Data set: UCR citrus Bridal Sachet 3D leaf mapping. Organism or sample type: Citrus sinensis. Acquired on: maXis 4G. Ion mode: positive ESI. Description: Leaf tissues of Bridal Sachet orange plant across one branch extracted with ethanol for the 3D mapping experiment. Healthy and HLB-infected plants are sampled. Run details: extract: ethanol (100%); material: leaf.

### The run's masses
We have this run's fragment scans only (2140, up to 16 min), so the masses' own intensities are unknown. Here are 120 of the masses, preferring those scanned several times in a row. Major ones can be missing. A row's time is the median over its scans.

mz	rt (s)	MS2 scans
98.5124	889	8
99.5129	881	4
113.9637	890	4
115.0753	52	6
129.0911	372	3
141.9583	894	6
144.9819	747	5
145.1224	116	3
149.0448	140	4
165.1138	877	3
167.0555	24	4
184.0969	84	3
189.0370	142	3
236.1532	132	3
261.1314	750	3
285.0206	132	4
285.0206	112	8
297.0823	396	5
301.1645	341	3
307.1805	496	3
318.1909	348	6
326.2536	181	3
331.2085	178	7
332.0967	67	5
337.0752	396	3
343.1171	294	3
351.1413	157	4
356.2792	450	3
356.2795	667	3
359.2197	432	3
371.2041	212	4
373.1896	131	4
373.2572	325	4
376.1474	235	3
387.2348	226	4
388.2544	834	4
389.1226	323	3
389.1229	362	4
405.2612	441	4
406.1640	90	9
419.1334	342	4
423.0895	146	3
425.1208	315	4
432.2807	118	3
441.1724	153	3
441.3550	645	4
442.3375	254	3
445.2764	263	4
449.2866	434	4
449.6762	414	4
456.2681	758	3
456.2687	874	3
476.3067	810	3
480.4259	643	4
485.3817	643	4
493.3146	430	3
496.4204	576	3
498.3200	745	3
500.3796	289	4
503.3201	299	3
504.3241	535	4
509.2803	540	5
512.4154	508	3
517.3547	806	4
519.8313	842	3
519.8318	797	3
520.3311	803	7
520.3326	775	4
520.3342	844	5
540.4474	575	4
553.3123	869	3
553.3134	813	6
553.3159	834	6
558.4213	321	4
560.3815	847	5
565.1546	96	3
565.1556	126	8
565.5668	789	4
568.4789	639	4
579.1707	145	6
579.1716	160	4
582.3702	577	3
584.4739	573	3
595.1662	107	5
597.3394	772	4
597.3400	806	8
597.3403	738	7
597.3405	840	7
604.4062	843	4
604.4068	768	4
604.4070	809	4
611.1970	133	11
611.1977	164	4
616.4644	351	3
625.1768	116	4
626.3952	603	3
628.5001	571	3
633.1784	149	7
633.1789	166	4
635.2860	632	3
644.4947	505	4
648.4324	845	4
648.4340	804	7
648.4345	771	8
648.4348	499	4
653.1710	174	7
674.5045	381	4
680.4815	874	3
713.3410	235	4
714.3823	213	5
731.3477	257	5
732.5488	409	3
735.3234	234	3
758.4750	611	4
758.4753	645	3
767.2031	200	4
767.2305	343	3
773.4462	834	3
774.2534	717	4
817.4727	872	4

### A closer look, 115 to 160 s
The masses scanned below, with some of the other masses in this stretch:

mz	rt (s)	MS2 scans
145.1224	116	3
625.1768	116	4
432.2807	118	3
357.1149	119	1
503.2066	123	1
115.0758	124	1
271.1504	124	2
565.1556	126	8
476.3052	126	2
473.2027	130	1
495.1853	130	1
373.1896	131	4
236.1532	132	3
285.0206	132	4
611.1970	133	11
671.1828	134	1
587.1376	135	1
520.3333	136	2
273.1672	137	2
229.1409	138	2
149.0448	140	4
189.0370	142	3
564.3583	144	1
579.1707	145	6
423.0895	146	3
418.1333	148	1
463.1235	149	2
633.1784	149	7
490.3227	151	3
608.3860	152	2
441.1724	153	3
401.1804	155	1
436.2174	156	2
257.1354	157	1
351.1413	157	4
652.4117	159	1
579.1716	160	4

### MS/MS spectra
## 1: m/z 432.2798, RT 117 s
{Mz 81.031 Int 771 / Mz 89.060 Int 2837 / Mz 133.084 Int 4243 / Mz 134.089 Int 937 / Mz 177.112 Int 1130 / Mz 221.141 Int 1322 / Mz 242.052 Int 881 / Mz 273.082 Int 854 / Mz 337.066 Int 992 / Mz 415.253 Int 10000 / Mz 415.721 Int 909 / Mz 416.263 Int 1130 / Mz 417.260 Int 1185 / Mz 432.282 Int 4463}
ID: Precursor loses NH3 to 415.253. Likely Nonaethylene glycol, OCCOCCOCCOCCOCCOCCOCCOCCOCCO (C18H38O10, [M+NH4]+). A better scan would help confirm this.
Candidates for C18H38O10 [M+NH4]+, with the chance of each:
- 0.81 Nonaethylene glycol, OCCOCCOCCOCCOCCOCCOCCOCCOCCO
- 0.19 other

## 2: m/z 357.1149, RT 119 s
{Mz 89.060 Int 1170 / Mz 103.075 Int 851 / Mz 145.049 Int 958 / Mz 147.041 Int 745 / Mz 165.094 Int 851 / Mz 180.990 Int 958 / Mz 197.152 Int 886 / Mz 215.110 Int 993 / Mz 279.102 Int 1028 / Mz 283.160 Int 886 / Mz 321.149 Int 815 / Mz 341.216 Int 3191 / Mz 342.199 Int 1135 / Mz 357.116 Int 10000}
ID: Ion formula C14H22NaO9+; adduct and structure open. Another ion of the same compound would help confirm this.

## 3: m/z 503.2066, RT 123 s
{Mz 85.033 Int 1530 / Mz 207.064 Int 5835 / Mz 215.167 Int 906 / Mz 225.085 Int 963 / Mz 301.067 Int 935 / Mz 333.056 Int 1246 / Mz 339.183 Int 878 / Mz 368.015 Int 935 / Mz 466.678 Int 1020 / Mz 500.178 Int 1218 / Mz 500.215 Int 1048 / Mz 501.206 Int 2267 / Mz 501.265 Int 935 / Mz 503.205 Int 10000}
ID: Tentative composition C21H36NaO12+. Another ion of the same compound would help confirm this.

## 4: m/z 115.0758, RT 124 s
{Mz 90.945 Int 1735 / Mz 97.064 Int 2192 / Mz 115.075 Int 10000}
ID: Precursor loses H2O to 97.064. C6H11O2+; most likely C6H10O2 as [M+H]+. No structure assigned. A better scan would help confirm this.
Candidates for C6H10O2 [M+H]+, with the chance of each:
- 0.13 Cyclopentanecarboxylic acid, O=C(O)C1CCCC1
- 0.04 5-Hexanolide, CC1CCCC(=O)O1
- 0.04 Hexane-2,5-dione, CC(=O)CCC(C)=O
- 0.03 Gamma-Caprolactone, CCC1CCC(=O)O1
- 0.76 other

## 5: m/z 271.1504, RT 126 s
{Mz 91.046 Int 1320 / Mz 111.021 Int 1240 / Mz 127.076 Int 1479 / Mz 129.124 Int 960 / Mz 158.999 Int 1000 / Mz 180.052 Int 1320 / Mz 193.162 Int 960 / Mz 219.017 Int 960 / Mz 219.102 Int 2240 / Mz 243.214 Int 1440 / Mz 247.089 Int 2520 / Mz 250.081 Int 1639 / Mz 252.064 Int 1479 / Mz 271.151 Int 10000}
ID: Fragments with one fitting formula: 127.076 C7H11O2+.

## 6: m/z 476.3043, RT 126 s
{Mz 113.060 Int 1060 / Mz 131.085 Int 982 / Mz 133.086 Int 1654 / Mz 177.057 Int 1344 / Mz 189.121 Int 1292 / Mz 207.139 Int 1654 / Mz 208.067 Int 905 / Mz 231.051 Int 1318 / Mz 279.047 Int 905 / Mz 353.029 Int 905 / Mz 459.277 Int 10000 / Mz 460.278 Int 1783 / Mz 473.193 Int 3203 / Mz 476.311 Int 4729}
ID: Precursor loses NH3 to 459.277. Tentatively decaethylene glycol, OCCOCCOCCOCCOCCOCCOCCOCCOCCOCCO or a related isomer (C20H42O11, [M+NH4]+). A better scan would help confirm this.
Candidates for C20H42O11 [M+NH4]+, with the chance of each:
- 0.27 decaethylene glycol, OCCOCCOCCOCCOCCOCCOCCOCCOCCOCCO
- 0.73 other

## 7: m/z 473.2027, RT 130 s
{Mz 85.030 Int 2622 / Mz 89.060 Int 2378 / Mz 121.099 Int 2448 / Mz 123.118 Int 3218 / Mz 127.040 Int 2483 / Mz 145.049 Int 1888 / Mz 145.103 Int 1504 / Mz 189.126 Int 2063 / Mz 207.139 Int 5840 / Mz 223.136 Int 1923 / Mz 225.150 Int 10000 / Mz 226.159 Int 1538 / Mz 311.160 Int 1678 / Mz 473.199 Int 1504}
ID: Tentative composition C22H33O11+. A better scan would help confirm this.

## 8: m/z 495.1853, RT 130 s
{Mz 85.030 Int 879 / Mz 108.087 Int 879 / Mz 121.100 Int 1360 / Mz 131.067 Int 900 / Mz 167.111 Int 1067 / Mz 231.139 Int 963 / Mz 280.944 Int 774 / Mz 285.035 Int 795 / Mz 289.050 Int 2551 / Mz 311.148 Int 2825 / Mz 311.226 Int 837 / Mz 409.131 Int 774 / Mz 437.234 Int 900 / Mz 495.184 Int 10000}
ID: Unknown.

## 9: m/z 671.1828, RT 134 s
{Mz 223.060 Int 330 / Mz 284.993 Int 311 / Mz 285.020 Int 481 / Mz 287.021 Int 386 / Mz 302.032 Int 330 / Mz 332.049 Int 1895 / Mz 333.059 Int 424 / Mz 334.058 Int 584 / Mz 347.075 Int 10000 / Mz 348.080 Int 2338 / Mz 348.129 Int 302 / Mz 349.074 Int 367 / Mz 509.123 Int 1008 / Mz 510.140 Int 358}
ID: Precursor loses C12H20O10 to 347.075. C29H35O18+; most likely C29H34O18 as [M+H]+. No structure assigned. Class: Flavonoids.
Candidates for C29H34O18 [M+H]+, with the chance of each:
- 0.08 COc1cc(-c2oc3cc(O)c(OC)c(O)c3c(=O)c2OC2OC(COC3OC(CO)C(O)C(O)C3O)C(O)C(O)C2O)ccc1O
- 0.03 Limocitrin 3-O-sophoroside, COc1cc(-c2oc3c(OC)c(O)cc(O)c3c(=O)c2OC2OC(CO)C(O)C(O)C2OC2OC(CO)C(O)C(O)C2O)ccc1O
- 0.03 COc1cc(-c2oc3c(OC)c(O)cc(O)c3c(=O)c2OC2OC(COC3OC(CO)C(O)C(O)C3O)C(O)C(O)C2O)ccc1O (in silico)
- 0.86 other

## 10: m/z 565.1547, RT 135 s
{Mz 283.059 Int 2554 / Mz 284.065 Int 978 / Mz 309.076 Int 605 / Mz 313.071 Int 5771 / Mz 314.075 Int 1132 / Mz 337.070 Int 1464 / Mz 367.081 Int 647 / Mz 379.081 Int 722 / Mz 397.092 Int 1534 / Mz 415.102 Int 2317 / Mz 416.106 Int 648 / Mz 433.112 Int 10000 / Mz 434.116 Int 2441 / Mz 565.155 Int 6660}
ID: Precursor loses C5H8O4 to 433.112. C26H29O14+; most likely C26H28O14 as [M+H]+. No structure assigned. Class: Flavonoids.
Candidates for C26H28O14 [M+H]+, with the chance of each:
- 0.10 Isovitexin 2''-O-arabinoside, O=c1cc(-c2ccc(O)cc2)oc2cc(O)c(C3OC(CO)C(O)C(O)C3OC3OCC(O)C(O)C3O)c(O)c12
- 0.06 O=c1cc(-c2ccc(O)cc2)oc2c(C3OC(CO)C(O)C(O)C3OC3OCC(O)C(O)C3O)c(O)cc(O)c12
- 0.04 O=c1cc(-c2ccc(O)cc2)oc2c(C3OC(CO)C(O)C(O)C3OC3OC(CO)C(O)C3O)c(O)cc(O)c12
- 0.80 other

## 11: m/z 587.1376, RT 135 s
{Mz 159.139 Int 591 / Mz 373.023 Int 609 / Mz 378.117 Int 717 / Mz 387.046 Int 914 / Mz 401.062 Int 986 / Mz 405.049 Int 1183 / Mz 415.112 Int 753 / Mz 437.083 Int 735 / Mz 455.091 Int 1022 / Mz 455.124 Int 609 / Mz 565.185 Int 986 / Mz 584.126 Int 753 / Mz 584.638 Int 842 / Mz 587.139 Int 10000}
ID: Precursor loses C5H8O4 to 455.091. Tentative composition C26H28NaO14+. A better scan would help confirm this.

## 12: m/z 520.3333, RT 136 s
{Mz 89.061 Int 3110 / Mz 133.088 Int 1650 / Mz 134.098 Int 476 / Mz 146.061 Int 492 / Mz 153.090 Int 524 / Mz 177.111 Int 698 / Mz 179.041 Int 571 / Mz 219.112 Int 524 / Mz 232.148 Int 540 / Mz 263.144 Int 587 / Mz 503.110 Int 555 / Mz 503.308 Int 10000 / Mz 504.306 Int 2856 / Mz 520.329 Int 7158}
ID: Precursor loses NH3 to 503.308. Likely undecaethylene glycol, OCCOCCOCCOCCOCCOCCOCCOCCOCCOCCOCCO (C22H46O12, [M+NH4]+). A better scan would help confirm this.
Candidates for C22H46O12 [M+NH4]+, with the chance of each:
- 0.74 undecaethylene glycol, OCCOCCOCCOCCOCCOCCOCCOCCOCCOCCOCCO
- 0.26 other

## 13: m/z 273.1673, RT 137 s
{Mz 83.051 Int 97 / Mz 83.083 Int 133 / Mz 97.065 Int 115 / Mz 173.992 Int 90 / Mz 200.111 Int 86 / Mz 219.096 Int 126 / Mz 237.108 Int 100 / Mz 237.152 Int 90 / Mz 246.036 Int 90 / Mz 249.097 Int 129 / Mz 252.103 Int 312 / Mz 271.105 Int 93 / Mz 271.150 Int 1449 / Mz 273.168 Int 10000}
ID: Ion formula C12H26NaO5+; adduct and structure open. Another ion of the same compound would help confirm this.

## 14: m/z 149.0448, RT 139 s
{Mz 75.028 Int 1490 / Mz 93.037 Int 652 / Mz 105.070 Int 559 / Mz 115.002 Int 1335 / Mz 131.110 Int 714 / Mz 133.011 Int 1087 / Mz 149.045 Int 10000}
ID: Tentative composition C5H9O5+. A better scan would help confirm this.

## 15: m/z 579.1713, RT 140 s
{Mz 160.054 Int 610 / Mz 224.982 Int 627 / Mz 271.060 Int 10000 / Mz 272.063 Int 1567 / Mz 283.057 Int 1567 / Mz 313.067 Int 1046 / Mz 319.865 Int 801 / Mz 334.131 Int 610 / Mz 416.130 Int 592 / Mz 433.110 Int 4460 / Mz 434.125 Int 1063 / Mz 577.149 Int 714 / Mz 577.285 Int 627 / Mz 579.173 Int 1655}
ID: Precursor loses C6H10O4 to 433.110. C27H31O14+; most likely C27H30O14 as [M+H]+. No structure assigned.

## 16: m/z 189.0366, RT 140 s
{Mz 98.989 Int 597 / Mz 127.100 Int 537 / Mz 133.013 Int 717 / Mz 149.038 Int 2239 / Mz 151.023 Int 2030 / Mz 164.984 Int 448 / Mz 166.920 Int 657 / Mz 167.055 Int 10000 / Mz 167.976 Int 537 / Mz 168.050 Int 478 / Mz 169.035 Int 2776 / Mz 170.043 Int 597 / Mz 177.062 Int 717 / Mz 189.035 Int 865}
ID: Likely siloxane background ion.

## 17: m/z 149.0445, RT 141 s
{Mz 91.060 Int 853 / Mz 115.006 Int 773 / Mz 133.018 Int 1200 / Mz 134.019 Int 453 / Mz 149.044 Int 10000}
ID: Tentative composition C6H13S2+. A better scan would help confirm this.

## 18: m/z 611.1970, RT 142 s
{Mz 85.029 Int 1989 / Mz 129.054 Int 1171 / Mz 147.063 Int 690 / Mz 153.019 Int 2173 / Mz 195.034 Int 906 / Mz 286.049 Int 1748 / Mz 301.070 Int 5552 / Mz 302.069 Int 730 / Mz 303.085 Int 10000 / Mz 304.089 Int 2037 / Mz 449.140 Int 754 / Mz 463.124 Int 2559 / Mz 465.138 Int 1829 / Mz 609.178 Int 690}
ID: Precursor loses C6H10O4 to 465.138. Tentatively Hesperidin, COc1ccc(C2CC(=O)c3c(O)cc(OC4OC(COC5OC(C)C(O)C(O)C5O)C(O)C(O)C4O)cc3O2)cc1O or a related isomer (C28H34O15, [M+H]+). Class: Flavonoids.

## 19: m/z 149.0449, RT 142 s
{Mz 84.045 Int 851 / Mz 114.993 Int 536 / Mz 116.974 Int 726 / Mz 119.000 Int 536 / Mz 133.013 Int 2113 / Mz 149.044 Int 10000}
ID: Tentative composition C5H9O5+. A better scan would help confirm this.

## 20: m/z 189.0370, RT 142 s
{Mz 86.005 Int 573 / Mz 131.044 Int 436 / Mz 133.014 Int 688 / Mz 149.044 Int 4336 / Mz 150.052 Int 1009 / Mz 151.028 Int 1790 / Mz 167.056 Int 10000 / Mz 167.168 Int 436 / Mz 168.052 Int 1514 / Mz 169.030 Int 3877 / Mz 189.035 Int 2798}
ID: Likely siloxane background ion.

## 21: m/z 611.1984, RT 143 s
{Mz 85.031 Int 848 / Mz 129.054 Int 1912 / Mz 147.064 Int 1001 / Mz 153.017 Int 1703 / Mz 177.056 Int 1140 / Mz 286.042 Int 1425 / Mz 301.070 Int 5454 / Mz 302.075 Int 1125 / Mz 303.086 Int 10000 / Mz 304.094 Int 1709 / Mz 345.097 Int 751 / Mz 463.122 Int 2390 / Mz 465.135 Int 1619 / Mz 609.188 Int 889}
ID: Tentatively Hesperidin, COc1ccc(C2CC(=O)c3c(O)cc(OC4OC(COC5OC(C)C(O)C(O)C5O)C(O)C(O)C4O)cc3O2)cc1O or a related isomer (C28H34O15, [M+H]+). Class: Flavonoids.

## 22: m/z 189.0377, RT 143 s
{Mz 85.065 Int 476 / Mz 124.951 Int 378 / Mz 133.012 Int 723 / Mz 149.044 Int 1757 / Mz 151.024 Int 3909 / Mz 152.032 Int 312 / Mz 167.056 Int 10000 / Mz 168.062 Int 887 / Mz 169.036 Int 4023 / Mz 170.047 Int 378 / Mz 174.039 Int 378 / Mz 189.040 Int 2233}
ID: Likely siloxane background ion.

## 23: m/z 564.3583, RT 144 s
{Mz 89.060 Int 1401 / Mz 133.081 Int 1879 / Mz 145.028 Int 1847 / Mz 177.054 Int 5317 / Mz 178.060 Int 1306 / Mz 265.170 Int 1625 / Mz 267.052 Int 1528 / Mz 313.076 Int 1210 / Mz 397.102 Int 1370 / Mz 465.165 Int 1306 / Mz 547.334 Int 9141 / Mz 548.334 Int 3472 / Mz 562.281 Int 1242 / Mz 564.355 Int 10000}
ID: Precursor loses NH3 to 547.334. Tentative composition C24H54NO13+. A better scan would help confirm this.

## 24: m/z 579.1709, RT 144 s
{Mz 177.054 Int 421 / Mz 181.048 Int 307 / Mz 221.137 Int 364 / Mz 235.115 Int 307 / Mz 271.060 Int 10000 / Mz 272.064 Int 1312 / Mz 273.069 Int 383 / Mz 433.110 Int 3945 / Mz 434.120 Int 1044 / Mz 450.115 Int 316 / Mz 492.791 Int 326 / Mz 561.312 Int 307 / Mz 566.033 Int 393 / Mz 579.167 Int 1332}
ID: Precursor loses C6H10O4 to 433.110. Tentatively Isorhoifolin, CC1OC(OCC2OC(Oc3cc(O)c4c(=O)cc(-c5ccc(O)cc5)oc4c3)C(O)C(O)C2O)C(O)C(O)C1O or a related isomer (C27H30O14, [M+H]+).

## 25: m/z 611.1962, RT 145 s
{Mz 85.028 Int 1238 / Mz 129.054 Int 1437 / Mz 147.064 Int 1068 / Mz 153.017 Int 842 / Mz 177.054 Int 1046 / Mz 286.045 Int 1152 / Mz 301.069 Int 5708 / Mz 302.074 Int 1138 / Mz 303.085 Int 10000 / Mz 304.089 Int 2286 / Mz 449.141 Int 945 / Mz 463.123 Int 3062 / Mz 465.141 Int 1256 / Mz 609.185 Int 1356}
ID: Precursor loses C6H10O4 to 465.141. Tentatively Hesperidin, COc1ccc(C2CC(=O)c3c(O)cc(OC4OC(COC5OC(C)C(O)C(O)C5O)C(O)C(O)C4O)cc3O2)cc1O or a related isomer (C28H34O15, [M+H]+). Class: Flavonoids.

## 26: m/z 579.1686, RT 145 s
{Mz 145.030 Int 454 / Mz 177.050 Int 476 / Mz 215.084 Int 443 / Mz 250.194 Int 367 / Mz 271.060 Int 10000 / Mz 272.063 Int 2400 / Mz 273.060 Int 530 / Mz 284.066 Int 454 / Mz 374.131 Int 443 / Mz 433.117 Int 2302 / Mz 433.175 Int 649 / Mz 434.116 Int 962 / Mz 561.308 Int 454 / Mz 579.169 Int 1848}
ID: Tentatively Isorhoifolin, CC1OC(OCC2OC(Oc3cc(O)c4c(=O)cc(-c5ccc(O)cc5)oc4c3)C(O)C(O)C2O)C(O)C(O)C1O or a related isomer (C27H30O14, [M+H]+).

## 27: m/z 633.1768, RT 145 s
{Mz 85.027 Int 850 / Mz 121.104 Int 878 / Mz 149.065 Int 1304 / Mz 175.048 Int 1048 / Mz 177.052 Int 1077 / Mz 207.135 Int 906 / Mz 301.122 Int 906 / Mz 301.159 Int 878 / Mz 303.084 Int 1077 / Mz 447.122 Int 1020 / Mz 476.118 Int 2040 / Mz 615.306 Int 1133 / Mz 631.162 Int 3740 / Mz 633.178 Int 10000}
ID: Tentative composition C28H34NaO15+. A better scan would help confirm this.

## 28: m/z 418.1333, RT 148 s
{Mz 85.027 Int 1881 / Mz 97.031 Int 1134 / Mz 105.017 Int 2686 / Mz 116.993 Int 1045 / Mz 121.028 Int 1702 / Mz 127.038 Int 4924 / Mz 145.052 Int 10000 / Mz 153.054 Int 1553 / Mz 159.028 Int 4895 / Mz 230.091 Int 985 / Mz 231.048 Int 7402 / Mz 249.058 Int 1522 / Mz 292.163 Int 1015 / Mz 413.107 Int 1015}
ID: Tentative composition C17H24NO11+.

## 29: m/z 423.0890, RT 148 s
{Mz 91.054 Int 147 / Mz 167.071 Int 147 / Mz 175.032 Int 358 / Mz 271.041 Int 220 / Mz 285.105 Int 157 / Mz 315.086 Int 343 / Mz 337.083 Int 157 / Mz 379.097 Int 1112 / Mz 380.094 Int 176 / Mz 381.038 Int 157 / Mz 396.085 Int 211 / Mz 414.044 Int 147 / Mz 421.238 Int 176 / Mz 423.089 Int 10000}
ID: Precursor loses CO2 to 379.097. Tentative composition C17H20NaO11+. A better scan would help confirm this.

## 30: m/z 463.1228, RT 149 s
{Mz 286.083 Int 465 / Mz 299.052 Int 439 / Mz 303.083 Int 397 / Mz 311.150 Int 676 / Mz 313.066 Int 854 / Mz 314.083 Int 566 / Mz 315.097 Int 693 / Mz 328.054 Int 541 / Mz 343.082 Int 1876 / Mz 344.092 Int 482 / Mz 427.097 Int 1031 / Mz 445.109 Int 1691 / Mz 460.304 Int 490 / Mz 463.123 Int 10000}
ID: Precursor loses H2O to 445.109. Tentative composition C22H23O11+. Class: Flavonoids.

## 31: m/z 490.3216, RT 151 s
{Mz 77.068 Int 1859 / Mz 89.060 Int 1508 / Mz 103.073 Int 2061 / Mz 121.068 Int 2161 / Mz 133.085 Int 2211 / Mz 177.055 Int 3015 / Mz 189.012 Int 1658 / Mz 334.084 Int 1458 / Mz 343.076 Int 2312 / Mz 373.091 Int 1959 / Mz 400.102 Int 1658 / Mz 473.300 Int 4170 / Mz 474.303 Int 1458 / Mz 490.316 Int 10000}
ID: Ion formula C21H48NO11+; adduct and structure open. A better scan would help confirm this.

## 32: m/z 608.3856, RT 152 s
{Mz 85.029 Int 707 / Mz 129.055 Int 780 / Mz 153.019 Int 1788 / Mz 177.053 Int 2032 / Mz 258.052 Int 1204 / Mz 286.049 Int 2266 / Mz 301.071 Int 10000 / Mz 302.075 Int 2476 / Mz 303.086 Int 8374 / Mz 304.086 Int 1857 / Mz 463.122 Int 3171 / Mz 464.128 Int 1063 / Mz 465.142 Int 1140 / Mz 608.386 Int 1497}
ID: Tentative composition C26H58NO14+.

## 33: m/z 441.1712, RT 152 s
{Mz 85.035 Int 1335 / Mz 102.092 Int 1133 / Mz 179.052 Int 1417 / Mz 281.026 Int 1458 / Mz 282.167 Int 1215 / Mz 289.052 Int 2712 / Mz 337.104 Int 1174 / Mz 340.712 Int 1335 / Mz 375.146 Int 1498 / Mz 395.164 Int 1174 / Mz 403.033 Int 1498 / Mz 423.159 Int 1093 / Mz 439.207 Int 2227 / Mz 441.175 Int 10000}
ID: Precursor loses H2O to 423.159, CH2O2 to 395.164. Tentative composition C19H30NaO10+. A better scan would help confirm this.

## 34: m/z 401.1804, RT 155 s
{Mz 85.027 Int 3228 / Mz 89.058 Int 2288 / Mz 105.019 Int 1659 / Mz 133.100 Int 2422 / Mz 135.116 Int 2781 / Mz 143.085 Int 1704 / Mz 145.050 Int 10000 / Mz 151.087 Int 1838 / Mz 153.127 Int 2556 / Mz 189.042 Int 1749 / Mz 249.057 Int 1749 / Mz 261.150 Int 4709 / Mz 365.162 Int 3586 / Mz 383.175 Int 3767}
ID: C19H29O9+; most likely C19H28O9 as [M+H]+. No structure assigned. A better scan would help confirm this.

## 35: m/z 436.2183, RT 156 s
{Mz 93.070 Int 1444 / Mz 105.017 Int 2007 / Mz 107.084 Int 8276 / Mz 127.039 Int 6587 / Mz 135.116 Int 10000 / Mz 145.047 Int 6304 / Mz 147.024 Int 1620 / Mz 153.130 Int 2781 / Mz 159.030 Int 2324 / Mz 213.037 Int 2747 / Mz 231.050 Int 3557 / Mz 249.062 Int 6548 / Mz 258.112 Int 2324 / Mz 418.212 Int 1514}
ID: Ion formula C19H34NO10+; adduct and structure open. Class: Prenol lipids.

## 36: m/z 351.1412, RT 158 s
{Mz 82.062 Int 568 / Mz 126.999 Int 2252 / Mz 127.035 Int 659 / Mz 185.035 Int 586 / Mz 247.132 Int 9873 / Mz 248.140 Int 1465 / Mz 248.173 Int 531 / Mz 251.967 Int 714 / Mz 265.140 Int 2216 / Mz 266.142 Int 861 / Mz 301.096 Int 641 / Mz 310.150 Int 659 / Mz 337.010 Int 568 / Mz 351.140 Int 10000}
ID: Precursor loses C3H2O3 to 265.140. Tentative composition C16H24NaO7+.

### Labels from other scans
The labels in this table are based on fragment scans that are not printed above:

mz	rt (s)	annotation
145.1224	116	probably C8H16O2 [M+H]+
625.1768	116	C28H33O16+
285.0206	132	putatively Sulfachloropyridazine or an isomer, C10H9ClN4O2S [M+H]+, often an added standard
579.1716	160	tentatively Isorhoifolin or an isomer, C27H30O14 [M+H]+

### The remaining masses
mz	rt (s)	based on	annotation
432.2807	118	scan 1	likely Nonaethylene glycol, C18H38O10 [M+NH4]+, usually a lab contaminant
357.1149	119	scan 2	probably C14H22NaO9+
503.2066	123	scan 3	tentatively C21H36NaO12+
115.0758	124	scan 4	probably C6H10O2 [M+H]+
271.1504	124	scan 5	not assigned
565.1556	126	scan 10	probably C26H28O14 [M+H]+
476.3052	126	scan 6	tentatively decaethylene glycol or an isomer, C20H42O11 [M+NH4]+, usually a lab contaminant
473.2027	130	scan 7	tentatively C22H33O11+
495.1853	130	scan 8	not assigned
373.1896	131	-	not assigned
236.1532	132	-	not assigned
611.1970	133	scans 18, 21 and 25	tentatively Hesperidin or an isomer, C28H34O15 [M+H]+
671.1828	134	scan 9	probably C29H34O18 [M+H]+
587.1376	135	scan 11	tentatively C26H28NaO14+
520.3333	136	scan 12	likely undecaethylene glycol, C22H46O12 [M+NH4]+, usually a lab contaminant
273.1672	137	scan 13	probably C12H26NaO5+
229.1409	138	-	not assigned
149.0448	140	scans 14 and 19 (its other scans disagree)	tentatively C5H9O5+
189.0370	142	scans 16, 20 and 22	probably a siloxane background ion
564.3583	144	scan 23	tentatively C24H54NO13+, in a PEG-type series, so probably a contaminant
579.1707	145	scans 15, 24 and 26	tentatively Isorhoifolin or an isomer, C27H30O14 [M+H]+
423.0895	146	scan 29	tentatively C17H20NaO11+
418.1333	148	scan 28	tentatively C17H24NO11+
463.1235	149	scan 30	tentatively C22H23O11+
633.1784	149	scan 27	tentatively C28H34NaO15+
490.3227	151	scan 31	probably C21H48NO11+, in a PEG-type series, so probably a contaminant
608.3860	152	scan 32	tentatively C26H58NO14+, in a PEG-type series, so probably a contaminant
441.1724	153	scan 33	tentatively C19H30NaO10+
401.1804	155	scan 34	probably C19H28O9 [M+H]+
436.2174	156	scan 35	C19H34NO10+
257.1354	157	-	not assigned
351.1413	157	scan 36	tentatively C16H24NaO7+
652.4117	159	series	probably an ethoxylated polymer, in a series with steps of C2H4O